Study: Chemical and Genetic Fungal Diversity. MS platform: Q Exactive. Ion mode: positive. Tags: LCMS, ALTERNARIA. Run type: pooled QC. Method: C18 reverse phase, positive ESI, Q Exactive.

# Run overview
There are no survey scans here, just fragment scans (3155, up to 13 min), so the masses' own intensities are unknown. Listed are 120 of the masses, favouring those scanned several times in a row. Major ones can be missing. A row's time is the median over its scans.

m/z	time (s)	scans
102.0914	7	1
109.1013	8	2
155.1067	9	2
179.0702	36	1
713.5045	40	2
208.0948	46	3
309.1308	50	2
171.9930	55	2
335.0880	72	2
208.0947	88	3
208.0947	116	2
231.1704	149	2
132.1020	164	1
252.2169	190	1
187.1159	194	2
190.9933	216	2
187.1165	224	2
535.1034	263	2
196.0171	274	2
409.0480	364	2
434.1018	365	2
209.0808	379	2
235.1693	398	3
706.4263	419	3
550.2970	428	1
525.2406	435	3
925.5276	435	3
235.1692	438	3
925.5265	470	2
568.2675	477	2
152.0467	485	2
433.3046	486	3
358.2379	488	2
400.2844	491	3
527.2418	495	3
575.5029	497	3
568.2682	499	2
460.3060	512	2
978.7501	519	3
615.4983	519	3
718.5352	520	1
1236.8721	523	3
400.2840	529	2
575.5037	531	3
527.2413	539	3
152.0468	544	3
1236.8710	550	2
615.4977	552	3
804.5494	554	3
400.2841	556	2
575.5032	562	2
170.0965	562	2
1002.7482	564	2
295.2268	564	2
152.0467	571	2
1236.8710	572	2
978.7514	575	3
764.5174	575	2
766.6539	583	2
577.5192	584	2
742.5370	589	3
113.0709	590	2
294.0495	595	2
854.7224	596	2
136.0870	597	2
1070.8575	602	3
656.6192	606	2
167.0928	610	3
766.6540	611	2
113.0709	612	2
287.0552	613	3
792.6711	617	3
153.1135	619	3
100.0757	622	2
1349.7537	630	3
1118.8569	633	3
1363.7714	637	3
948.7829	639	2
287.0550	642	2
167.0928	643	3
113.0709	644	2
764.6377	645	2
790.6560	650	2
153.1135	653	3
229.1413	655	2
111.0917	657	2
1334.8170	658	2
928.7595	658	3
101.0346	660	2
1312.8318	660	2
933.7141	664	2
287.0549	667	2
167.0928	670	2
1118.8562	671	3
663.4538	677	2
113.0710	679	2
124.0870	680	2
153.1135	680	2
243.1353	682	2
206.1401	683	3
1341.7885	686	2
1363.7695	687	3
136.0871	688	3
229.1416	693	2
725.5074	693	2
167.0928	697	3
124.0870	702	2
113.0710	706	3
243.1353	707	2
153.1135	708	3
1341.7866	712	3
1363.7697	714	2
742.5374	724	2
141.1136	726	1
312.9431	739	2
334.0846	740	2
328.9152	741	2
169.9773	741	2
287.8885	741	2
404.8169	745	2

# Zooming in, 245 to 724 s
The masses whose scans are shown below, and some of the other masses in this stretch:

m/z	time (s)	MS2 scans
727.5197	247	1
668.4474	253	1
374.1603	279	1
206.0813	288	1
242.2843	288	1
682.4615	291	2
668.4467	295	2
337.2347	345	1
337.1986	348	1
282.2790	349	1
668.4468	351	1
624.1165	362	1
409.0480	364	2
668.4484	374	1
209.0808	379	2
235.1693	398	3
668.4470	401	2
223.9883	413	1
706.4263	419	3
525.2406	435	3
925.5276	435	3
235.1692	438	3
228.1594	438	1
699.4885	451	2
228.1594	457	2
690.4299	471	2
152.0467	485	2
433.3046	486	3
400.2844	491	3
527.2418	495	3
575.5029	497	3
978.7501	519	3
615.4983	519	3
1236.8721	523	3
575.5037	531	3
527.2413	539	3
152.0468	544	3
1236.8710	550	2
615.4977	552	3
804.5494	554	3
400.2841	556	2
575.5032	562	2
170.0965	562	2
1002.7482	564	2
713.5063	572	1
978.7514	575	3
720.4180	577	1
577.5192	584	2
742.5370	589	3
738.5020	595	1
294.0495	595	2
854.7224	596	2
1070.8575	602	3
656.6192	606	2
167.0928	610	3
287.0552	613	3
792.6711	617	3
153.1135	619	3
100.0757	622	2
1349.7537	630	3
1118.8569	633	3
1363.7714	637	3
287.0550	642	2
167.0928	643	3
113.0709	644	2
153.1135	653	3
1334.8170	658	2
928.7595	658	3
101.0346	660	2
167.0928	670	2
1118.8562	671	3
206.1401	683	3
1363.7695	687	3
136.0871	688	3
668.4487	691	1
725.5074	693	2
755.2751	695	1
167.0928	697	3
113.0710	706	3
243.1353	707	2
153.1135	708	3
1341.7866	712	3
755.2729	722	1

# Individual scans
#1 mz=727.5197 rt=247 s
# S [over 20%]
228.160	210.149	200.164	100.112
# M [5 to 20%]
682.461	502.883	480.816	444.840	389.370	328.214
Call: Tentative composition C38H71N4O9+.
Annotated peaks:
- m/z 100.112 C6H14N+
- m/z 200.164 C11H22NO2+
- m/z 210.149 C12H20NO2+
- m/z 228.160 C12H22NO3+
- m/z 682.461 C36H64N3O9+

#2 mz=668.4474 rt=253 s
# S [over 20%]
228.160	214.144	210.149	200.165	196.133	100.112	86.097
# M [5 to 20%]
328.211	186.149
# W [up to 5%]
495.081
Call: Tentatively CCC(C)C1C(=O)OC(C(C)C)C(=O)N(C)C(CC(C)C)C(=O)OC(C(C)C)C(=O)N(C)C(C(C)C)C(=O)OC(C(C)C)C(=O)N1C or a related isomer (C35H61N3O9, [M+H]+). Likely class: Peptidomimetics.
Annotated peaks:
- m/z 86.097 C5H12N+
- m/z 100.112 C6H14N+
- m/z 186.149 C10H20NO2+
- m/z 196.133 C11H18NO2+
- m/z 200.165 C11H22NO2+
- m/z 210.149 C12H20NO2+
- m/z 214.144 C11H20NO3+
- m/z 228.160 C12H22NO3+
- m/z 328.211 C17H30NO5+

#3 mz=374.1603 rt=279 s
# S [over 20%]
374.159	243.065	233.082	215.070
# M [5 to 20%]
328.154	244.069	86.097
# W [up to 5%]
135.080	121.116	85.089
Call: Tentative composition C20H24NO6+.
Annotated peaks:
- m/z 86.097 C5H12N+
- m/z 135.080 C9H11O+
- m/z 215.070 C13H11O3+
- m/z 233.082 C13H13O4+
- m/z 243.065 C14H11O4+
- m/z 328.154 C19H22NO4+
- m/z 374.159 precursor

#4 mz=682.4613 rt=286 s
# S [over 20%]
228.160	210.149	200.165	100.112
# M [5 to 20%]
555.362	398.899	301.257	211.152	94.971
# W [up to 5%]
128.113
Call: Likely Enniatin A, CCC(C)C1C(=O)OC(C(C)C)C(=O)N(C)C(C(C)CC)C(=O)OC(C(C)C)C(=O)N(C)C(C(C)CC)C(=O)OC(C(C)C)C(=O)N1C or a close isomer (C36H63N3O9, [M+H]+). Likely class: Peptidomimetics.
Annotated peaks:
- m/z 100.112 C6H14N+
- m/z 200.165 C11H22NO2+
- m/z 210.149 C12H20NO2+
- m/z 228.160 C12H22NO3+
- m/z 555.362 C29H51N2O8+

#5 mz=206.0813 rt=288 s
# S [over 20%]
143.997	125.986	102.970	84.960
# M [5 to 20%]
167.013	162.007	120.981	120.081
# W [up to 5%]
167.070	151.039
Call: Tentative composition C11H12NO3+. This spectrum alone may not be enough to confirm it. Some main peaks are unassigned, so the spectrum may be mixed.

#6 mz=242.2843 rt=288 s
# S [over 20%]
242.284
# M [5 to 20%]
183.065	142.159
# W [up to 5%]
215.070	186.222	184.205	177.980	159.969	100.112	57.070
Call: The ion is C16H36N+.

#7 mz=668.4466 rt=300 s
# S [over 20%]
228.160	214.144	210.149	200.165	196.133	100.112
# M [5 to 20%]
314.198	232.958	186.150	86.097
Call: Tentatively CCC(C)C1C(=O)OC(C(C)C)C(=O)N(C)C(CC(C)C)C(=O)OC(C(C)C)C(=O)N(C)C(C(C)C)C(=O)OC(C(C)C)C(=O)N1C or a related isomer (C35H61N3O9, [M+H]+). Likely class: Peptidomimetics.
Annotated peaks:
- m/z 86.097 C5H12N+
- m/z 100.112 C6H14N+
- m/z 196.133 C11H18NO2+
- m/z 200.165 C11H22NO2+
- m/z 210.149 C12H20NO2+
- m/z 214.144 C11H20NO3+
- m/z 228.160 C12H22NO3+
- m/z 314.198 C19H26N2O2+•

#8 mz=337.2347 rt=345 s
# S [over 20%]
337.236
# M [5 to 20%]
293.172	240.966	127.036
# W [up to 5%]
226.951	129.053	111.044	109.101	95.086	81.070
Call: Tentative composition C18H34NaO4+. A better scan would help confirm this.
Annotated peaks:
- m/z 81.070 C6H9+
- m/z 95.086 C7H11+
- m/z 109.101 C8H13+
- m/z 111.044 C6H7O2+
- m/z 127.036 C4H8NaO3+
- m/z 129.053 C4H10NaO3+
- m/z 293.172 C15H26NaO4+
- m/z 337.236 precursor

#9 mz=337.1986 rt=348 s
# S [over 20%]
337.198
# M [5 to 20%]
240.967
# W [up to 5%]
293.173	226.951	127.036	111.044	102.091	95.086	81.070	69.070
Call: Low-mass fragments fit 111.044 C6H7O2+, 102.091 C5H12NO+, 95.086 C7H11+, 81.070 C6H9+, 69.070 C5H9+.

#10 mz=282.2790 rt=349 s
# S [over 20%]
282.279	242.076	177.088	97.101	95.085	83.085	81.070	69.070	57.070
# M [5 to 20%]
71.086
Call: The ion is C18H36NO+. Likely class: Fatty Acyls.
Annotated peaks:
- m/z 57.070 C4H9+
- m/z 69.070 C5H9+
- m/z 71.086 C5H11+
- m/z 81.070 C6H9+
- m/z 83.085 C6H11+
- m/z 95.085 C7H11+
- m/z 97.101 C7H13+
- m/z 282.279 precursor

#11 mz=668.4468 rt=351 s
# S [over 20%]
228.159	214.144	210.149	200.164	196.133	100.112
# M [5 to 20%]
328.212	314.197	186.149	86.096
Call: Tentatively CCC(C)C1C(=O)OC(C(C)C)C(=O)N(C)C(CC(C)C)C(=O)OC(C(C)C)C(=O)N(C)C(C(C)C)C(=O)OC(C(C)C)C(=O)N1C or a related isomer (C35H61N3O9, [M+H]+). Likely class: Peptidomimetics.
Annotated peaks:
- m/z 86.096 C5H12N+
- m/z 100.112 C6H14N+
- m/z 186.149 C10H20NO2+
- m/z 196.133 C11H18NO2+
- m/z 200.164 C11H22NO2+
- m/z 210.149 C12H20NO2+
- m/z 214.144 C11H20NO3+
- m/z 228.159 C12H22NO3+
- m/z 314.197 C16H28NO5+
- m/z 328.212 C17H30NO5+

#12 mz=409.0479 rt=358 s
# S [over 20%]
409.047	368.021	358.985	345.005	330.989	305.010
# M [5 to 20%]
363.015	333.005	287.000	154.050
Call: Formula only (level 4): C18H11F3N2O4S, [M+H]+.
Annotated peaks:
- m/z 305.010 C12H8F3O4S+
- m/z 333.005 C16H6F3NO2S+•
- m/z 345.005 C17H7F2O4S+
- m/z 368.021 C16H9F3NO4S+
- m/z 409.047 precursor

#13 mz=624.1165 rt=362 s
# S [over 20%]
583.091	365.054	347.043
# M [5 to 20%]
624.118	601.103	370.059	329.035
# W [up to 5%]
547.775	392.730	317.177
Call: Candidate ion formulas, none certain: C24H27NNaO17+ 0.37.

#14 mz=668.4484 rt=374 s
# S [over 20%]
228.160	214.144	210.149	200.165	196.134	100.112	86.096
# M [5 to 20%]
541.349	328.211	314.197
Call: Tentatively CCC(C)C1C(=O)OC(C(C)C)C(=O)N(C)C(CC(C)C)C(=O)OC(C(C)C)C(=O)N(C)C(C(C)C)C(=O)OC(C(C)C)C(=O)N1C or a related isomer (C35H61N3O9, [M+H]+). Likely class: Peptidomimetics.
Annotated peaks:
- m/z 86.096 C5H12N+
- m/z 100.112 C6H14N+
- m/z 196.134 C11H18NO2+
- m/z 200.165 C11H22NO2+
- m/z 210.149 C12H20NO2+
- m/z 214.144 C11H20NO3+
- m/z 228.160 C12H22NO3+
- m/z 314.197 C16H28NO5+
- m/z 328.211 C17H30NO5+
- m/z 541.349 C28H49N2O8+

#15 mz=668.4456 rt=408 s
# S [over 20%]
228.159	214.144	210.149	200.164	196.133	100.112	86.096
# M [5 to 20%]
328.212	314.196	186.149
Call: Tentatively CCC(C)C1C(=O)OC(C(C)C)C(=O)N(C)C(CC(C)C)C(=O)OC(C(C)C)C(=O)N(C)C(C(C)C)C(=O)OC(C(C)C)C(=O)N1C or a related isomer (C35H61N3O9, [M+H]+). Likely class: Peptidomimetics.
Annotated peaks:
- m/z 86.096 C5H12N+
- m/z 100.112 C6H14N+
- m/z 186.149 C10H20NO2+
- m/z 196.133 C11H18NO2+
- m/z 200.164 C11H22NO2+
- m/z 210.149 C12H20NO2+
- m/z 214.144 C11H20NO3+
- m/z 228.159 C12H22NO3+
- m/z 314.196 C16H28NO5+
- m/z 328.212 C17H30NO5+

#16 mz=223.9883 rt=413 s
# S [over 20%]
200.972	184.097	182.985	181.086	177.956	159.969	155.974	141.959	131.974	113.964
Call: No confident match or formula.

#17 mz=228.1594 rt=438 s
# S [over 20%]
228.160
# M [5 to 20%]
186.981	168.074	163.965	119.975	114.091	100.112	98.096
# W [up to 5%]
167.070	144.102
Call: The ion is C12H22NO3+.

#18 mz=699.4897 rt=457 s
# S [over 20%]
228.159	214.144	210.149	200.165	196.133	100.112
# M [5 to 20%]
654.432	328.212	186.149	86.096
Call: Tentative composition C36H67N4O9+.
Annotated peaks:
- m/z 86.096 C5H12N+
- m/z 100.112 C6H14N+
- m/z 186.149 C10H20NO2+
- m/z 196.133 C11H18NO2+
- m/z 200.165 C11H22NO2+
- m/z 210.149 C12H20NO2+
- m/z 214.144 C11H20NO3+
- m/z 228.159 C12H22NO3+
- m/z 328.212 C17H30NO5+
- m/z 654.432 C34H60N3O9+

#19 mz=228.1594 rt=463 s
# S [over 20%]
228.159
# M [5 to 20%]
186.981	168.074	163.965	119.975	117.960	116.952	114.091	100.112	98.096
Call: The ion is C12H22NO3+. A better scan would help confirm this.

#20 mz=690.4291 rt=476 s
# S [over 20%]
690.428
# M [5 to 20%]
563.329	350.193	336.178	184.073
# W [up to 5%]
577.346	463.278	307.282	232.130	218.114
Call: C35H61N3O9, [M+Na]+: CCC(C)C1C(=O)OC(C(C)C)C(=O)N(C)C(C(C)C)C(=O)OC(C(C)C)C(=O)N(C)C(C(C)C)C(=O)OC(CC(C)C)C(=O)N1C or an isomer (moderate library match). The isomer Enniatin A1 (CCC(C)C1C(=O)OC(C(C)C)C(=O)N(C)C(C(C)CC)C(=O)OC(C(C)C)C(=O)N(C)C(C(C)C)C(=O)OC(C(C)C)C(=O)N1C) fits about as well. Belongs to Peptidomimetics.
Annotated peaks:
- m/z 563.329 C28H48N2NaO8+
- m/z 690.428 precursor

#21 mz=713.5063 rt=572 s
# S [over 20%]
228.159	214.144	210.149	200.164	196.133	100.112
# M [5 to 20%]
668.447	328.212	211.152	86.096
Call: Candidate ion formulas, none certain: C37H69N4O9+ 0.23. Precursor loses C2H7N to 668.447. Low-mass fragments fit 100.112 C6H14N+, 86.096 C5H12N+.

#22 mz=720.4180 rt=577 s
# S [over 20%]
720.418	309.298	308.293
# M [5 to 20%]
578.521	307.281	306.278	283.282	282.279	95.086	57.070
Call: The ion is C36H63KN3O9+. Another ion of the same compound would help confirm this.

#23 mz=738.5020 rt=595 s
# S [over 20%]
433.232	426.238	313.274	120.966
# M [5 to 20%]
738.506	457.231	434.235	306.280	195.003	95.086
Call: C39H74NNaO8P+; most likely C39H74NO8P as [M+Na]+. No structure assigned. Likely class: Glycerophospholipids.
Structure candidates for C39H74NO8P [M+Na]+, most likely first:
- LNAPE 16:0/N-18:2, CCCCCC=CCC=CCCCCCCCC(=O)NCCOP(=O)(O)OCC(O)COC(=O)CCCCCCCCCCCCCCC (0.29)
- not listed (0.71)
Annotated peaks:
- m/z 95.086 C7H11+
- m/z 195.003 C3H9NaO6P+
- m/z 306.280 C20H36NO+
- m/z 313.274 C19H37O3+
- m/z 433.232 C19H39NaO7P+
- m/z 457.231 C21H39NaO7P+
- m/z 738.506 precursor

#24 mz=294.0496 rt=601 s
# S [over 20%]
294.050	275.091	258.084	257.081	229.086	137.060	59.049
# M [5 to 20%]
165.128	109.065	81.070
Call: Low-mass fragments fit 81.070 C6H9+, 59.049 C3H7O+.

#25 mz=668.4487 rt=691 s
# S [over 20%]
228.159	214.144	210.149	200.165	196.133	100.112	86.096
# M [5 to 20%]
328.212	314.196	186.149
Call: Tentatively CCC(C)C1C(=O)OC(C(C)C)C(=O)N(C)C(CC(C)C)C(=O)OC(C(C)C)C(=O)N(C)C(C(C)C)C(=O)OC(C(C)C)C(=O)N1C or a related isomer (C35H61N3O9, [M+H]+). Likely class: Peptidomimetics.
Annotated peaks:
- m/z 86.096 C5H12N+
- m/z 100.112 C6H14N+
- m/z 186.149 C10H20NO2+
- m/z 196.133 C11H18NO2+
- m/z 200.165 C11H22NO2+
- m/z 210.149 C12H20NO2+
- m/z 214.144 C11H20NO3+
- m/z 228.159 C12H22NO3+
- m/z 314.196 C16H28NO5+
- m/z 328.212 C17H30NO5+

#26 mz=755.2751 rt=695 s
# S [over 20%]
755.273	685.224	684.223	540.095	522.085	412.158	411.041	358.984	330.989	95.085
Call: Candidate ion formulas, none certain: C29H48N4O17P+ 0.22. Low-mass fragments fit 95.085 C7H11+.

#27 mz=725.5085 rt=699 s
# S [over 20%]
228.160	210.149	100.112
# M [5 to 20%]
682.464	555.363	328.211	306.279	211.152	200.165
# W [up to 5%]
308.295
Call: Tentative composition C41H74O8P+. Another ion of the same compound would help confirm this. Some main peaks are unassigned, so the spectrum may be mixed.

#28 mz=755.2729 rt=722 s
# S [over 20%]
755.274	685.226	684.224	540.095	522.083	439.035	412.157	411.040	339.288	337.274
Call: Candidate ion formulas, none certain: C29H48N4O17P+ 0.12.

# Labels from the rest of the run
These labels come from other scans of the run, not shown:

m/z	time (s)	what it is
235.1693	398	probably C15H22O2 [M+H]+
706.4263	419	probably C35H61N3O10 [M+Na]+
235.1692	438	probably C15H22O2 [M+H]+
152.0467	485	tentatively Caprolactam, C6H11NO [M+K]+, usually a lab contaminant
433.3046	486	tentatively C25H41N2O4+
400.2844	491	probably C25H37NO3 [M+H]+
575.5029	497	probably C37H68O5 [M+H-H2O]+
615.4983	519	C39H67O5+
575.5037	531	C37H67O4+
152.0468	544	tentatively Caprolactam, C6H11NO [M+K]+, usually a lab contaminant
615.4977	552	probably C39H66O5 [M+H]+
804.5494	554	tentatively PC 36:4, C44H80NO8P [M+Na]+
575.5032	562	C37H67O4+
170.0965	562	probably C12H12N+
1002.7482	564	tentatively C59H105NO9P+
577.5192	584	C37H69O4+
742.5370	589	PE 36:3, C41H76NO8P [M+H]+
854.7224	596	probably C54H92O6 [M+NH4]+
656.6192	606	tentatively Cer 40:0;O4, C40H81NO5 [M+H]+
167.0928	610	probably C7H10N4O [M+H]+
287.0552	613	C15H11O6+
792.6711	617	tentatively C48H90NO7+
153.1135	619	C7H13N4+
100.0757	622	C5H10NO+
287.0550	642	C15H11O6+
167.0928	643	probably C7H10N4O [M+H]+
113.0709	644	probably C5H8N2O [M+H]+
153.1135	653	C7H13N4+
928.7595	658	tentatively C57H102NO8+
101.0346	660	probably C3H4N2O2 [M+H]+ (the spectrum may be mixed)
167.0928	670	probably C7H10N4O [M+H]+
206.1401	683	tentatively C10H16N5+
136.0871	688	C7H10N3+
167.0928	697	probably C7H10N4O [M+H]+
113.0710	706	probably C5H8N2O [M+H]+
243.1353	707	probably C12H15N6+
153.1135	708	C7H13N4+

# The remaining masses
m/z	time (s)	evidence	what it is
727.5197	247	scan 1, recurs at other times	tentatively C38H71N4O9+ (perhaps background, or a peak's tail)
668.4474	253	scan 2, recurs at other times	tentatively CCC(C)C1C(=O)OC(C(C)C)C(=O)N(C)C(CC(C)C)C(=O)OC(C(C)C)C(=O)N(C)C(C(C)C)C(=O)OC(C(C)C)C(=O)N1C or an isomer, C35H61N3O9 [M+H]+ (perhaps background, or a peak's tail)
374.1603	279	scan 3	tentatively C20H24NO6+
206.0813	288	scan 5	tentatively C11H12NO3+ (the spectrum may be mixed)
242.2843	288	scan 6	probably C16H36N+
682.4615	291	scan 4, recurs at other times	likely Enniatin A or an isomer, C36H63N3O9 [M+H]+ (perhaps background, or a peak's tail)
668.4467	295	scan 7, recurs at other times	tentatively CCC(C)C1C(=O)OC(C(C)C)C(=O)N(C)C(CC(C)C)C(=O)OC(C(C)C)C(=O)N(C)C(C(C)C)C(=O)OC(C(C)C)C(=O)N1C or an isomer, C35H61N3O9 [M+H]+ (perhaps background, or a peak's tail)
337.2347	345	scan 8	tentatively C18H34NaO4+
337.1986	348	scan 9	unassigned
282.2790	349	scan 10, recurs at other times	C18H36NO+ (perhaps background, or a peak's tail)
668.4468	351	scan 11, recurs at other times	tentatively CCC(C)C1C(=O)OC(C(C)C)C(=O)N(C)C(CC(C)C)C(=O)OC(C(C)C)C(=O)N(C)C(C(C)C)C(=O)OC(C(C)C)C(=O)N1C or an isomer, C35H61N3O9 [M+H]+ (perhaps background, or a peak's tail)
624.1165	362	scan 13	unassigned
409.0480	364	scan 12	probably C18H11F3N2O4S [M+H]+
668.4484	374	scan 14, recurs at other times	tentatively CCC(C)C1C(=O)OC(C(C)C)C(=O)N(C)C(CC(C)C)C(=O)OC(C(C)C)C(=O)N(C)C(C(C)C)C(=O)OC(C(C)C)C(=O)N1C or an isomer, C35H61N3O9 [M+H]+ (perhaps background, or a peak's tail)
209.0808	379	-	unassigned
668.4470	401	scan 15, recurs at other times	tentatively CCC(C)C1C(=O)OC(C(C)C)C(=O)N(C)C(CC(C)C)C(=O)OC(C(C)C)C(=O)N(C)C(C(C)C)C(=O)OC(C(C)C)C(=O)N1C or an isomer, C35H61N3O9 [M+H]+ (perhaps background, or a peak's tail)
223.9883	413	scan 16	unassigned
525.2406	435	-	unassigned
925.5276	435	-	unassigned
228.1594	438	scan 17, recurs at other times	probably C12H22NO3+ (perhaps background, or a peak's tail)
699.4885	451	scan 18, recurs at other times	tentatively C36H67N4O9+ (perhaps background, or a peak's tail)
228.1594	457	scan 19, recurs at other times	probably C12H22NO3+ (perhaps background, or a peak's tail)
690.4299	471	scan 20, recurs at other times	tentatively CCC(C)C1C(=O)OC(C(C)C)C(=O)N(C)C(C(C)C)C(=O)OC(C(C)C)C(=O)N(C)C(C(C)C)C(=O)OC(CC(C)C)C(=O)N1C or an isomer, C35H61N3O9 [M+Na]+ (perhaps background, or a peak's tail)
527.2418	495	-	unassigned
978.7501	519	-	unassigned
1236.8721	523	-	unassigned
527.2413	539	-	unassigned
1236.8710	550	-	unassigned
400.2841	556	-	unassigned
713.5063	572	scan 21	unassigned
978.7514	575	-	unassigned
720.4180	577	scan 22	probably C36H63KN3O9+
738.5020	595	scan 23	probably C39H74NO8P [M+Na]+
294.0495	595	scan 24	unassigned
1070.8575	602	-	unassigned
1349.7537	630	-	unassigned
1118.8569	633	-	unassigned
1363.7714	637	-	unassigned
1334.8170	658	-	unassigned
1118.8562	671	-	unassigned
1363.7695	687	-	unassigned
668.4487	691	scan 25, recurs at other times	tentatively CCC(C)C1C(=O)OC(C(C)C)C(=O)N(C)C(CC(C)C)C(=O)OC(C(C)C)C(=O)N(C)C(C(C)C)C(=O)OC(C(C)C)C(=O)N1C or an isomer, C35H61N3O9 [M+H]+ (perhaps background, or a peak's tail)
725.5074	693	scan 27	tentatively C41H74O8P+ (the spectrum may be mixed)
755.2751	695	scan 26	unassigned
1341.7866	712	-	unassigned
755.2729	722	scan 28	unassigned